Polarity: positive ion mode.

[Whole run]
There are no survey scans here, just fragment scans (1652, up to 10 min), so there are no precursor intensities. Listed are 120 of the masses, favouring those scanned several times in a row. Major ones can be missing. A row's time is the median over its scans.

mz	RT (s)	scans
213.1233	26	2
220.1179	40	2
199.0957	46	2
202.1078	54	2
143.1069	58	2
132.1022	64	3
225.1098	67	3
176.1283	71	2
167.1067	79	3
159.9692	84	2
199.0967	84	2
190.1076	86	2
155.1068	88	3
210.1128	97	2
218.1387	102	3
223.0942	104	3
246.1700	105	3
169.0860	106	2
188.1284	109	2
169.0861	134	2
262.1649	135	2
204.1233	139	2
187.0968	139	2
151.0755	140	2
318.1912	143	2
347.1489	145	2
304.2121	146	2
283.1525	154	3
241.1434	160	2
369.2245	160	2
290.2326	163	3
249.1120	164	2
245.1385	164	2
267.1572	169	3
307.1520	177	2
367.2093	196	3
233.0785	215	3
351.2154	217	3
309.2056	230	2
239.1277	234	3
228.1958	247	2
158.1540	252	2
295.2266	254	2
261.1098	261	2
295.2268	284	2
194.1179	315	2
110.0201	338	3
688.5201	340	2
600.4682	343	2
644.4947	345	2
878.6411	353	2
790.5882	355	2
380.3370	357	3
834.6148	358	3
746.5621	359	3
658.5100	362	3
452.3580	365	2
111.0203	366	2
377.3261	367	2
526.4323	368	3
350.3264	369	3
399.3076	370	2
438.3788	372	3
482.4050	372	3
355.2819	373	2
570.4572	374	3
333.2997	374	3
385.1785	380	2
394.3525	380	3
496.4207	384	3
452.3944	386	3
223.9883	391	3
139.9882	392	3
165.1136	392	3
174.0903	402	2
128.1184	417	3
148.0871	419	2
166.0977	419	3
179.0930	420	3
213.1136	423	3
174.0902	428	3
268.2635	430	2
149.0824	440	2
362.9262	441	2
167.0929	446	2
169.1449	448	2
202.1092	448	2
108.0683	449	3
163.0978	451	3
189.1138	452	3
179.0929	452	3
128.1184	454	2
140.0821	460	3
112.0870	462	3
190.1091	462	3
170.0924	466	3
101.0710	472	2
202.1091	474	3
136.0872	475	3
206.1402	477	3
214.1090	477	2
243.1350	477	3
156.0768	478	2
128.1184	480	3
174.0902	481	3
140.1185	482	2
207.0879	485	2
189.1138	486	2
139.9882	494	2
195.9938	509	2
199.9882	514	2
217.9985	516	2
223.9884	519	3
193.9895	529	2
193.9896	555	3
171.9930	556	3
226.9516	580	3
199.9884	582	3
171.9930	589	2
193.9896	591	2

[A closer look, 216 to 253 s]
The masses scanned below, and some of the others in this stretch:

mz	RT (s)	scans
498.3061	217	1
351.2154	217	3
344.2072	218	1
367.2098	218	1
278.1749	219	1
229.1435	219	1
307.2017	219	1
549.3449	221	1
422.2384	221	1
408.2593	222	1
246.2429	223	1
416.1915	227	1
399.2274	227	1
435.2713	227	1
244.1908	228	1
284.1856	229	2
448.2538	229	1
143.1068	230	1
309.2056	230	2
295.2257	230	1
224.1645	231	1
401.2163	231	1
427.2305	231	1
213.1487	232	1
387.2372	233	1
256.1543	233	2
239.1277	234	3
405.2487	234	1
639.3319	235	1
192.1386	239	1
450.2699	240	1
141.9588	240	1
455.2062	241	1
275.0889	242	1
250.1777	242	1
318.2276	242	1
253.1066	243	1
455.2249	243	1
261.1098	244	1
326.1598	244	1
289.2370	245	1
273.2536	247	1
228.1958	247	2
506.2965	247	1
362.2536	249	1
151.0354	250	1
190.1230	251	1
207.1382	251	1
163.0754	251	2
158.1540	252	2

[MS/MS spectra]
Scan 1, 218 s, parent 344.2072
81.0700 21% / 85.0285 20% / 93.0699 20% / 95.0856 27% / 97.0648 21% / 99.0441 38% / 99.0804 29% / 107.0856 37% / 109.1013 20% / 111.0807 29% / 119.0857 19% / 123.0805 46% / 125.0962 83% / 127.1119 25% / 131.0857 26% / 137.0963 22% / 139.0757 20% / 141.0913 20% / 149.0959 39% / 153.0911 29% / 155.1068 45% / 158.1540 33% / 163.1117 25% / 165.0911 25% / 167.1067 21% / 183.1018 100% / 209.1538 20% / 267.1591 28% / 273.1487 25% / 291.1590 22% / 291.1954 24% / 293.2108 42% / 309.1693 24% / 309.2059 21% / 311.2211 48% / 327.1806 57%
The ion is C17H30NO6+.

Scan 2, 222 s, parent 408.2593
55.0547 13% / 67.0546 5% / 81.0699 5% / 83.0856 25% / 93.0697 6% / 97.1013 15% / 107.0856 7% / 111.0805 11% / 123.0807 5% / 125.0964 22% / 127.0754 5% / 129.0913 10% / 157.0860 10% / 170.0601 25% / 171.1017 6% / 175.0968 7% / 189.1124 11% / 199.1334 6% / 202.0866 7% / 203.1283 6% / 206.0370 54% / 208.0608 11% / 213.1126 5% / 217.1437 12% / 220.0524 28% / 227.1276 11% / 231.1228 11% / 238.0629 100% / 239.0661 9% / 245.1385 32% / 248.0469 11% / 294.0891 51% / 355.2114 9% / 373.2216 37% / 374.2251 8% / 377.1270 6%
Mass differences fit H2O + NH3 to 373.2216. The ion is C19H38NO8+. This scan alone may not settle the call.

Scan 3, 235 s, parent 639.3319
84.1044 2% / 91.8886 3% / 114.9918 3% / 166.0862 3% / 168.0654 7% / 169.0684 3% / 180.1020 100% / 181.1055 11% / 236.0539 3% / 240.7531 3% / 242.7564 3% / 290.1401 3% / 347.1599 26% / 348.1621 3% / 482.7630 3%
By mass alone: 168.0654 C8H10NO3+.

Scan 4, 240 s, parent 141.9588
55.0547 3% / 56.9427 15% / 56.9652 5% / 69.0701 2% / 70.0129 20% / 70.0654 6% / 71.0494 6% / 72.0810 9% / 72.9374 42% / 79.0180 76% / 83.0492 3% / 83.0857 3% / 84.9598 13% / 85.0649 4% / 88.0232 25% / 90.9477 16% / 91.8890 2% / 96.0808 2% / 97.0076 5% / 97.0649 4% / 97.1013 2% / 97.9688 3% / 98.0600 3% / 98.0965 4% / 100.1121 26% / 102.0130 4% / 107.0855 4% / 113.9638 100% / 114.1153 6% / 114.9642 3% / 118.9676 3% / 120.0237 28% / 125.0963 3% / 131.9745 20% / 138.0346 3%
Probably not a sample metabolite as such: iron adduct ion, FeC3H4NO2+.

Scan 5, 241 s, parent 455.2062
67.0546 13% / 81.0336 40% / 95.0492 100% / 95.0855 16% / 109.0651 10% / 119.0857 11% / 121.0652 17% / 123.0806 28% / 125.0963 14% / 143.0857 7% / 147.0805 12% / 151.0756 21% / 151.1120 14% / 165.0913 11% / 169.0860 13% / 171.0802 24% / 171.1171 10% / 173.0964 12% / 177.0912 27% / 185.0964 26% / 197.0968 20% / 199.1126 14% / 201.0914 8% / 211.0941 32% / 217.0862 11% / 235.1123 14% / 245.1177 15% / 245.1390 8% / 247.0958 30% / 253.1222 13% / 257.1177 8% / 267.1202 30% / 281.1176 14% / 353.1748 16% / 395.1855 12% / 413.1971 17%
The ion is C26H31O7+.
Chance of each structure: C=C1C(C2C=CC(=O)OC(C)(C)C2CC(=O)OC)CCC2(C)C(c3ccoc3)OC(=O)CC12O as [M+H-H2O]+, p=0.05; CC1(C)C(=O)C=C2OC3(C)C45CC(=O)OC(c6ccoc6)C4(C)CCC35C2(C)C1CC(=O)O as [M+H]+ (in silico), p=0.05; COC(=O)C(O)C1C(C)(C)OC(=O)CC2OC34CC(=O)OC(c5ccoc5)C3(C)CCC(C4)C21C as [M+H-2H2O]+, p=0.03; not listed, p=0.87

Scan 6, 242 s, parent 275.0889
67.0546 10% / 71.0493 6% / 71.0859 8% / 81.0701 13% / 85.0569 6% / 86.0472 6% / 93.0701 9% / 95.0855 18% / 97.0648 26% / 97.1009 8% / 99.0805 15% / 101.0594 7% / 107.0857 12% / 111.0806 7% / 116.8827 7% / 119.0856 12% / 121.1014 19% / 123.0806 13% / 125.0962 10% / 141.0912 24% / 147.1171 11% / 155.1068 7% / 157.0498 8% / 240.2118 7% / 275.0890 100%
Likely CCOC(=O)C1CC(=O)C(=C(O)C2CC2)C(=O)C1 (C13H16O5, [M+Na]+).
Chance of each structure for C13H16O5 [M+Na]+: CCOC(=O)C1CC(=O)C(=C(O)C2CC2)C(=O)C1, p=0.81; not listed, p=0.19

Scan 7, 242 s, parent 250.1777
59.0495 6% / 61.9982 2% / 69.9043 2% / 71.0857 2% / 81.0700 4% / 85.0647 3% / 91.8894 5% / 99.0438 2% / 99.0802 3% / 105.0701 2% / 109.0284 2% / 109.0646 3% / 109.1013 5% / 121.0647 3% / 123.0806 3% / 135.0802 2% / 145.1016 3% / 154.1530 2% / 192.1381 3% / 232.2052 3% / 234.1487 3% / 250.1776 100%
[M+Na]+ of C13H25NO2; a weak lead is 13-aminotridec-8-enoic acid, NCCCCC=CCCCCCCC(=O)O or something close to it. Class: Fatty Acyls. This ion alone may not settle the call.

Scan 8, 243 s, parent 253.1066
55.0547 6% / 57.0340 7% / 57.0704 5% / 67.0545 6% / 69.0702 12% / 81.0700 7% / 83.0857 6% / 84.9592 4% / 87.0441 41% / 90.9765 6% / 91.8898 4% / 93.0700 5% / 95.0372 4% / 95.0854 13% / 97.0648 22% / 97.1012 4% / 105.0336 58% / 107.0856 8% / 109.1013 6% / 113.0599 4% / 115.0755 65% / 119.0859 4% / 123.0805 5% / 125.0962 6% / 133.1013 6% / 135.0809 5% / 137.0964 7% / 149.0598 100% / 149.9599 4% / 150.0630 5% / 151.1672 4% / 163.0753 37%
Elutes with scan 6, and the two masses fit one molecule, C13H16O5, as [M+Na]+ there and [M+H]+ here. That would make the ion C13H17O5+.

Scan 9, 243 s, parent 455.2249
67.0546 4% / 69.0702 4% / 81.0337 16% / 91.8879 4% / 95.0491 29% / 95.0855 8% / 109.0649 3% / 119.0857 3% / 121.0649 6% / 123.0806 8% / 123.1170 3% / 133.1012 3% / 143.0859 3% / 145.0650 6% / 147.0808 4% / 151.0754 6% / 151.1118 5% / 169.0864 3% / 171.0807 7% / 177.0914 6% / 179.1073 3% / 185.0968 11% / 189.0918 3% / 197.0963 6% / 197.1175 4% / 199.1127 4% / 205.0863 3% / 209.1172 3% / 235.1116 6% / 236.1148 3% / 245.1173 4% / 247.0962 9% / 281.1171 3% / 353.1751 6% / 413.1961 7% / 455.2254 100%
Best ion formula, uncertain: C21H36NaO9+. This scan alone may not settle the call.

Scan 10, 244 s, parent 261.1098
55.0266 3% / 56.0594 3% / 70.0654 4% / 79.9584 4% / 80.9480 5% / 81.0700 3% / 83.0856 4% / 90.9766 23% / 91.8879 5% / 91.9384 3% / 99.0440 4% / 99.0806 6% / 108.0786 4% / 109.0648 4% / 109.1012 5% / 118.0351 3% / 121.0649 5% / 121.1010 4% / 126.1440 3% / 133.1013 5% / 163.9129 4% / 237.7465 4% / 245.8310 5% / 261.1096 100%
By mass alone: 133.1013 C10H13+, 121.0649 C8H9O+, 109.1012 C8H13+, 99.0806 C6H11O+, 99.0440 C5H7O2+.

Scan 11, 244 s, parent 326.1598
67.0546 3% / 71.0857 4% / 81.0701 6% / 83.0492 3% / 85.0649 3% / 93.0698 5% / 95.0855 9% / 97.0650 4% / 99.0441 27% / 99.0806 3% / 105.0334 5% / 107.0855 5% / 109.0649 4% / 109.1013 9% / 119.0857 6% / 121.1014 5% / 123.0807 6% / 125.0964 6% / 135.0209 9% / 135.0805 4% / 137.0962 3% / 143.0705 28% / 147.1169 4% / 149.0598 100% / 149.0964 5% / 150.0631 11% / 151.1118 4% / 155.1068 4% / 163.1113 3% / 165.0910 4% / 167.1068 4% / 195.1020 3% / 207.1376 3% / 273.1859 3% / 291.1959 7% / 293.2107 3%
Fragment formulas: 149.0598 C9H9O2+, 143.0705 C7H11O3+, 123.0807 C8H11O+, 109.1013 C8H13+, 99.0441 C5H7O2+, 95.0855 C7H11+. Ion C16H24NO6+, likely [M+NH4]+ of C16H20O6; structure open. Class: Benzene and substituted derivatives.
Chance of each structure for C16H20O6 [M+NH4]+: CC(=O)CCC(=O)OCCOCCOC(=O)c1ccccc1 (in silico), p=0.14; not listed, p=0.86

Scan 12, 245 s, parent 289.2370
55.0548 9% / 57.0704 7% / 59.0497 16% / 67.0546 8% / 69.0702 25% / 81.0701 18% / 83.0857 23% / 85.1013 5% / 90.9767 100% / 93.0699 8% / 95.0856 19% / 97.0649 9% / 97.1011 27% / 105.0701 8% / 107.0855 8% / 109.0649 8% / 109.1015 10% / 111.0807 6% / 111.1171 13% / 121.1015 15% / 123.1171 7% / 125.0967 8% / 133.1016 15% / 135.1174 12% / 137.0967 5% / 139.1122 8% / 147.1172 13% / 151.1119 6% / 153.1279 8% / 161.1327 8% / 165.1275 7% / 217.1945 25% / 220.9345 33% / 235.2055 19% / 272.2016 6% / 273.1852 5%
Mass differences fit 3 H2O to 235.2055. Assigned product ions: 217.1945 C16H25+, 97.1011 C7H13+, 69.0702 C5H9+. Ion C16H33O4+, likely [M+H]+ of C16H32O4; structure open.

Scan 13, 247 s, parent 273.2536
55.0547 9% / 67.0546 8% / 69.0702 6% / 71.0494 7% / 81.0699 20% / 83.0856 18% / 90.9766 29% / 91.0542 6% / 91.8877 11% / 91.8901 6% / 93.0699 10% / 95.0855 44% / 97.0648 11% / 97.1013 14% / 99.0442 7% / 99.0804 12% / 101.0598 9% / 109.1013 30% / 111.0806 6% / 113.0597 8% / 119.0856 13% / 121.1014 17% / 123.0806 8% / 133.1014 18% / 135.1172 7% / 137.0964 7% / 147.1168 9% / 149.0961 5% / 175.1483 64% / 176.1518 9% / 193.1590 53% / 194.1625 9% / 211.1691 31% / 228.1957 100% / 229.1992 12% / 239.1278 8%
Mass differences fit C2H7N to 228.1957. By mass alone: 109.1013 C8H13+, 97.1013 C7H13+, 95.0855 C7H11+, 83.0856 C6H11+, 81.0699 C6H9+. Candidate ion formulas, none certain: C15H33N2O2+ 0.12.

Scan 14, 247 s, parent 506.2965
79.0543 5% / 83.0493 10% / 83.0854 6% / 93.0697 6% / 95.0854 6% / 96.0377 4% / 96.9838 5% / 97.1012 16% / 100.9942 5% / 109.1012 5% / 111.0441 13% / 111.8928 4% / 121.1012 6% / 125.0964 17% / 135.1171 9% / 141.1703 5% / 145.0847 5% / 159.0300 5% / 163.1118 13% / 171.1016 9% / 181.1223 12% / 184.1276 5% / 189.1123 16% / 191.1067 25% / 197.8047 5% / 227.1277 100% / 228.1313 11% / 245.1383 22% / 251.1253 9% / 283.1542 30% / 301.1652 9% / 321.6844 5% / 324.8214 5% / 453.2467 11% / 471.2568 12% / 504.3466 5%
Ion C24H44NO10+, likely [M+NH4]+ of C24H40O10; structure open.

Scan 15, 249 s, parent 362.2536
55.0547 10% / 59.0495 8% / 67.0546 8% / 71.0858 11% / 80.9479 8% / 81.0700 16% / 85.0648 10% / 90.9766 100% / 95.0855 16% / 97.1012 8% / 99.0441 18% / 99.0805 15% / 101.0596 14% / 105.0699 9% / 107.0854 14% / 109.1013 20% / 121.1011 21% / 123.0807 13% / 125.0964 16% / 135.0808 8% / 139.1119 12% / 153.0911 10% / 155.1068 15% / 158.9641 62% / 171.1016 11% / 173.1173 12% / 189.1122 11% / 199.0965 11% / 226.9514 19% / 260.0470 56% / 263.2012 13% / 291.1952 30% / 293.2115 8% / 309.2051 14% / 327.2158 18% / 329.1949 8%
Mass differences fit H2O + NH3 to 327.2158. Ion C18H36NO6+, likely [M+NH4]+ of C18H32O6; structure open.

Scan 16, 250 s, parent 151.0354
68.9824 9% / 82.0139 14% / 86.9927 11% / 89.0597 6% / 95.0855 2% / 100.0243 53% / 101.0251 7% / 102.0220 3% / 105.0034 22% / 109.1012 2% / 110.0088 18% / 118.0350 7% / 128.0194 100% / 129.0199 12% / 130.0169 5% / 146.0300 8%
Probably not a sample metabolite as such: magnesium adduct ion, MgC5H7N2O2+.

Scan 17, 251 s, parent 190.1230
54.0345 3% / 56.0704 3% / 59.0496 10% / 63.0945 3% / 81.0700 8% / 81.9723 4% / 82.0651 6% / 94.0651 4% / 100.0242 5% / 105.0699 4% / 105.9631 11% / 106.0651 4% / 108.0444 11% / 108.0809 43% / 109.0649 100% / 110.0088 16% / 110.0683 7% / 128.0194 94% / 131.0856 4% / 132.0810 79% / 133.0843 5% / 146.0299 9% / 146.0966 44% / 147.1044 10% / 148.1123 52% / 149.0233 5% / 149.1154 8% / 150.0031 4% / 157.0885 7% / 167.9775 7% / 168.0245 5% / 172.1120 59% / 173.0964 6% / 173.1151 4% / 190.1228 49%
Mass differences fit H2O to 172.1120, C2H2O to 148.1123. Ion C12H16NO+, likely [M+H]+ of C12H15NO; structure open.

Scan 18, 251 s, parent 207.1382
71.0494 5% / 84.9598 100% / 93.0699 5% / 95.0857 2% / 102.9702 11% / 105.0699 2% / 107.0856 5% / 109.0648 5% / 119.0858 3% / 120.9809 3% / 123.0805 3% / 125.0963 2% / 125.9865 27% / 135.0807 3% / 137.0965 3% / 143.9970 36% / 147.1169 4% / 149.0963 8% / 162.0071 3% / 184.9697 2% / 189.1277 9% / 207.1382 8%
The ion is C13H19O2+. This scan alone may not settle the call. Much of the strong signal is not assigned to this ion.

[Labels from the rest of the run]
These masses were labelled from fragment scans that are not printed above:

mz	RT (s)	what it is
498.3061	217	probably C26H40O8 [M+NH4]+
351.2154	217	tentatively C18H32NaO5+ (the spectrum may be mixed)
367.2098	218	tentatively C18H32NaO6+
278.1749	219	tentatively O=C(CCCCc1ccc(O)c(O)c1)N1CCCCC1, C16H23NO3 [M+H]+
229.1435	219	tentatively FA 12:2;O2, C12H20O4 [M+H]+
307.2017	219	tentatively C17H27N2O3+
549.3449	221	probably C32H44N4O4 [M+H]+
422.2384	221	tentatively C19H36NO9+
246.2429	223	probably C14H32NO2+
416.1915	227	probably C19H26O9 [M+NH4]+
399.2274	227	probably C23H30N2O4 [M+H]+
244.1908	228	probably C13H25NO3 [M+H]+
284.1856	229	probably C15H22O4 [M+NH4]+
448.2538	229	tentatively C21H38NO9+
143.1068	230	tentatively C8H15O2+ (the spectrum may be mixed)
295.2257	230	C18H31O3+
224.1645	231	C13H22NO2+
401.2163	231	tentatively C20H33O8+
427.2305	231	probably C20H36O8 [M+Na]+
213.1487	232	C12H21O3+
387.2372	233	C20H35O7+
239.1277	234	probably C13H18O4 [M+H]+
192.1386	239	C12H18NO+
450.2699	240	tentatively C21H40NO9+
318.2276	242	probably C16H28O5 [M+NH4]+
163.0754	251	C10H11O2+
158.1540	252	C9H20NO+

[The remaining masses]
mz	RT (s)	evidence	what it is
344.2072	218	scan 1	C17H30NO6+
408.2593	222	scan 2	probably C19H38NO8+
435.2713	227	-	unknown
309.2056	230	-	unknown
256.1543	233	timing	probably [M+NH4]+ of the molecule that gives 239.1277 (C13H18O4)
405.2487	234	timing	probably [M+H]+ of the molecule that gives 427.2305 (C20H36O8)
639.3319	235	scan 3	unknown
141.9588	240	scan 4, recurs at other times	probably an iron adduct ion (perhaps background, or a peak's tail)
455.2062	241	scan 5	C26H31O7+
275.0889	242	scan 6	likely CCOC(=O)C1CC(=O)C(=C(O)C2CC2)C(=O)C1, C13H16O5 [M+Na]+
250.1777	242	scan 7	tentatively 13-aminotridec-8-enoic acid or an isomer, C13H25NO2 [M+Na]+
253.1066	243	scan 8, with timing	probably [M+H]+ of the molecule that gives 275.0889 (likely CCOC(=O)C1CC(=O)C(=C(O)C2CC2)C(=O)C1)
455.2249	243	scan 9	tentatively C21H36NaO9+
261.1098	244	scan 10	unknown
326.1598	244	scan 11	probably C16H20O6 [M+NH4]+
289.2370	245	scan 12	probably C16H32O4 [M+H]+
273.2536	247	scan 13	unknown
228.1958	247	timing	probably [M+H]+ of the molecule that gives 250.1777 (tentatively 13-aminotridec-8-enoic acid or an isomer)
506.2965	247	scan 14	probably C24H40O10 [M+NH4]+
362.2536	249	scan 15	probably C18H32O6 [M+NH4]+
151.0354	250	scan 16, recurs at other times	probably a magnesium adduct ion (perhaps background, or a peak's tail)
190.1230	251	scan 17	probably C12H15NO [M+H]+
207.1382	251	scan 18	probably C13H19O2+ (the spectrum may be mixed)

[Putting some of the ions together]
- At 231 s, 2 masses probably come from one molecule, C20H36O8: 427.2305 [M+Na]+ and 405.2487 [M+H]+.
- At 234 s, 2 masses probably come from one molecule, C13H18O4: 239.1277 [M+H]+ and 256.1543 [M+NH4]+.
- At 242 s, 2 masses probably come from one molecule, likely CCOC(=O)C1CC(=O)C(=C(O)C2CC2)C(=O)C1 (C13H16O5): 275.0889 [M+Na]+ and 253.1066 [M+H]+.
- At 242 s, 2 masses probably come from one molecule, tentatively 13-aminotridec-8-enoic acid or an isomer (C13H25NO2): 250.1777 [M+Na]+ and 228.1958 [M+H]+.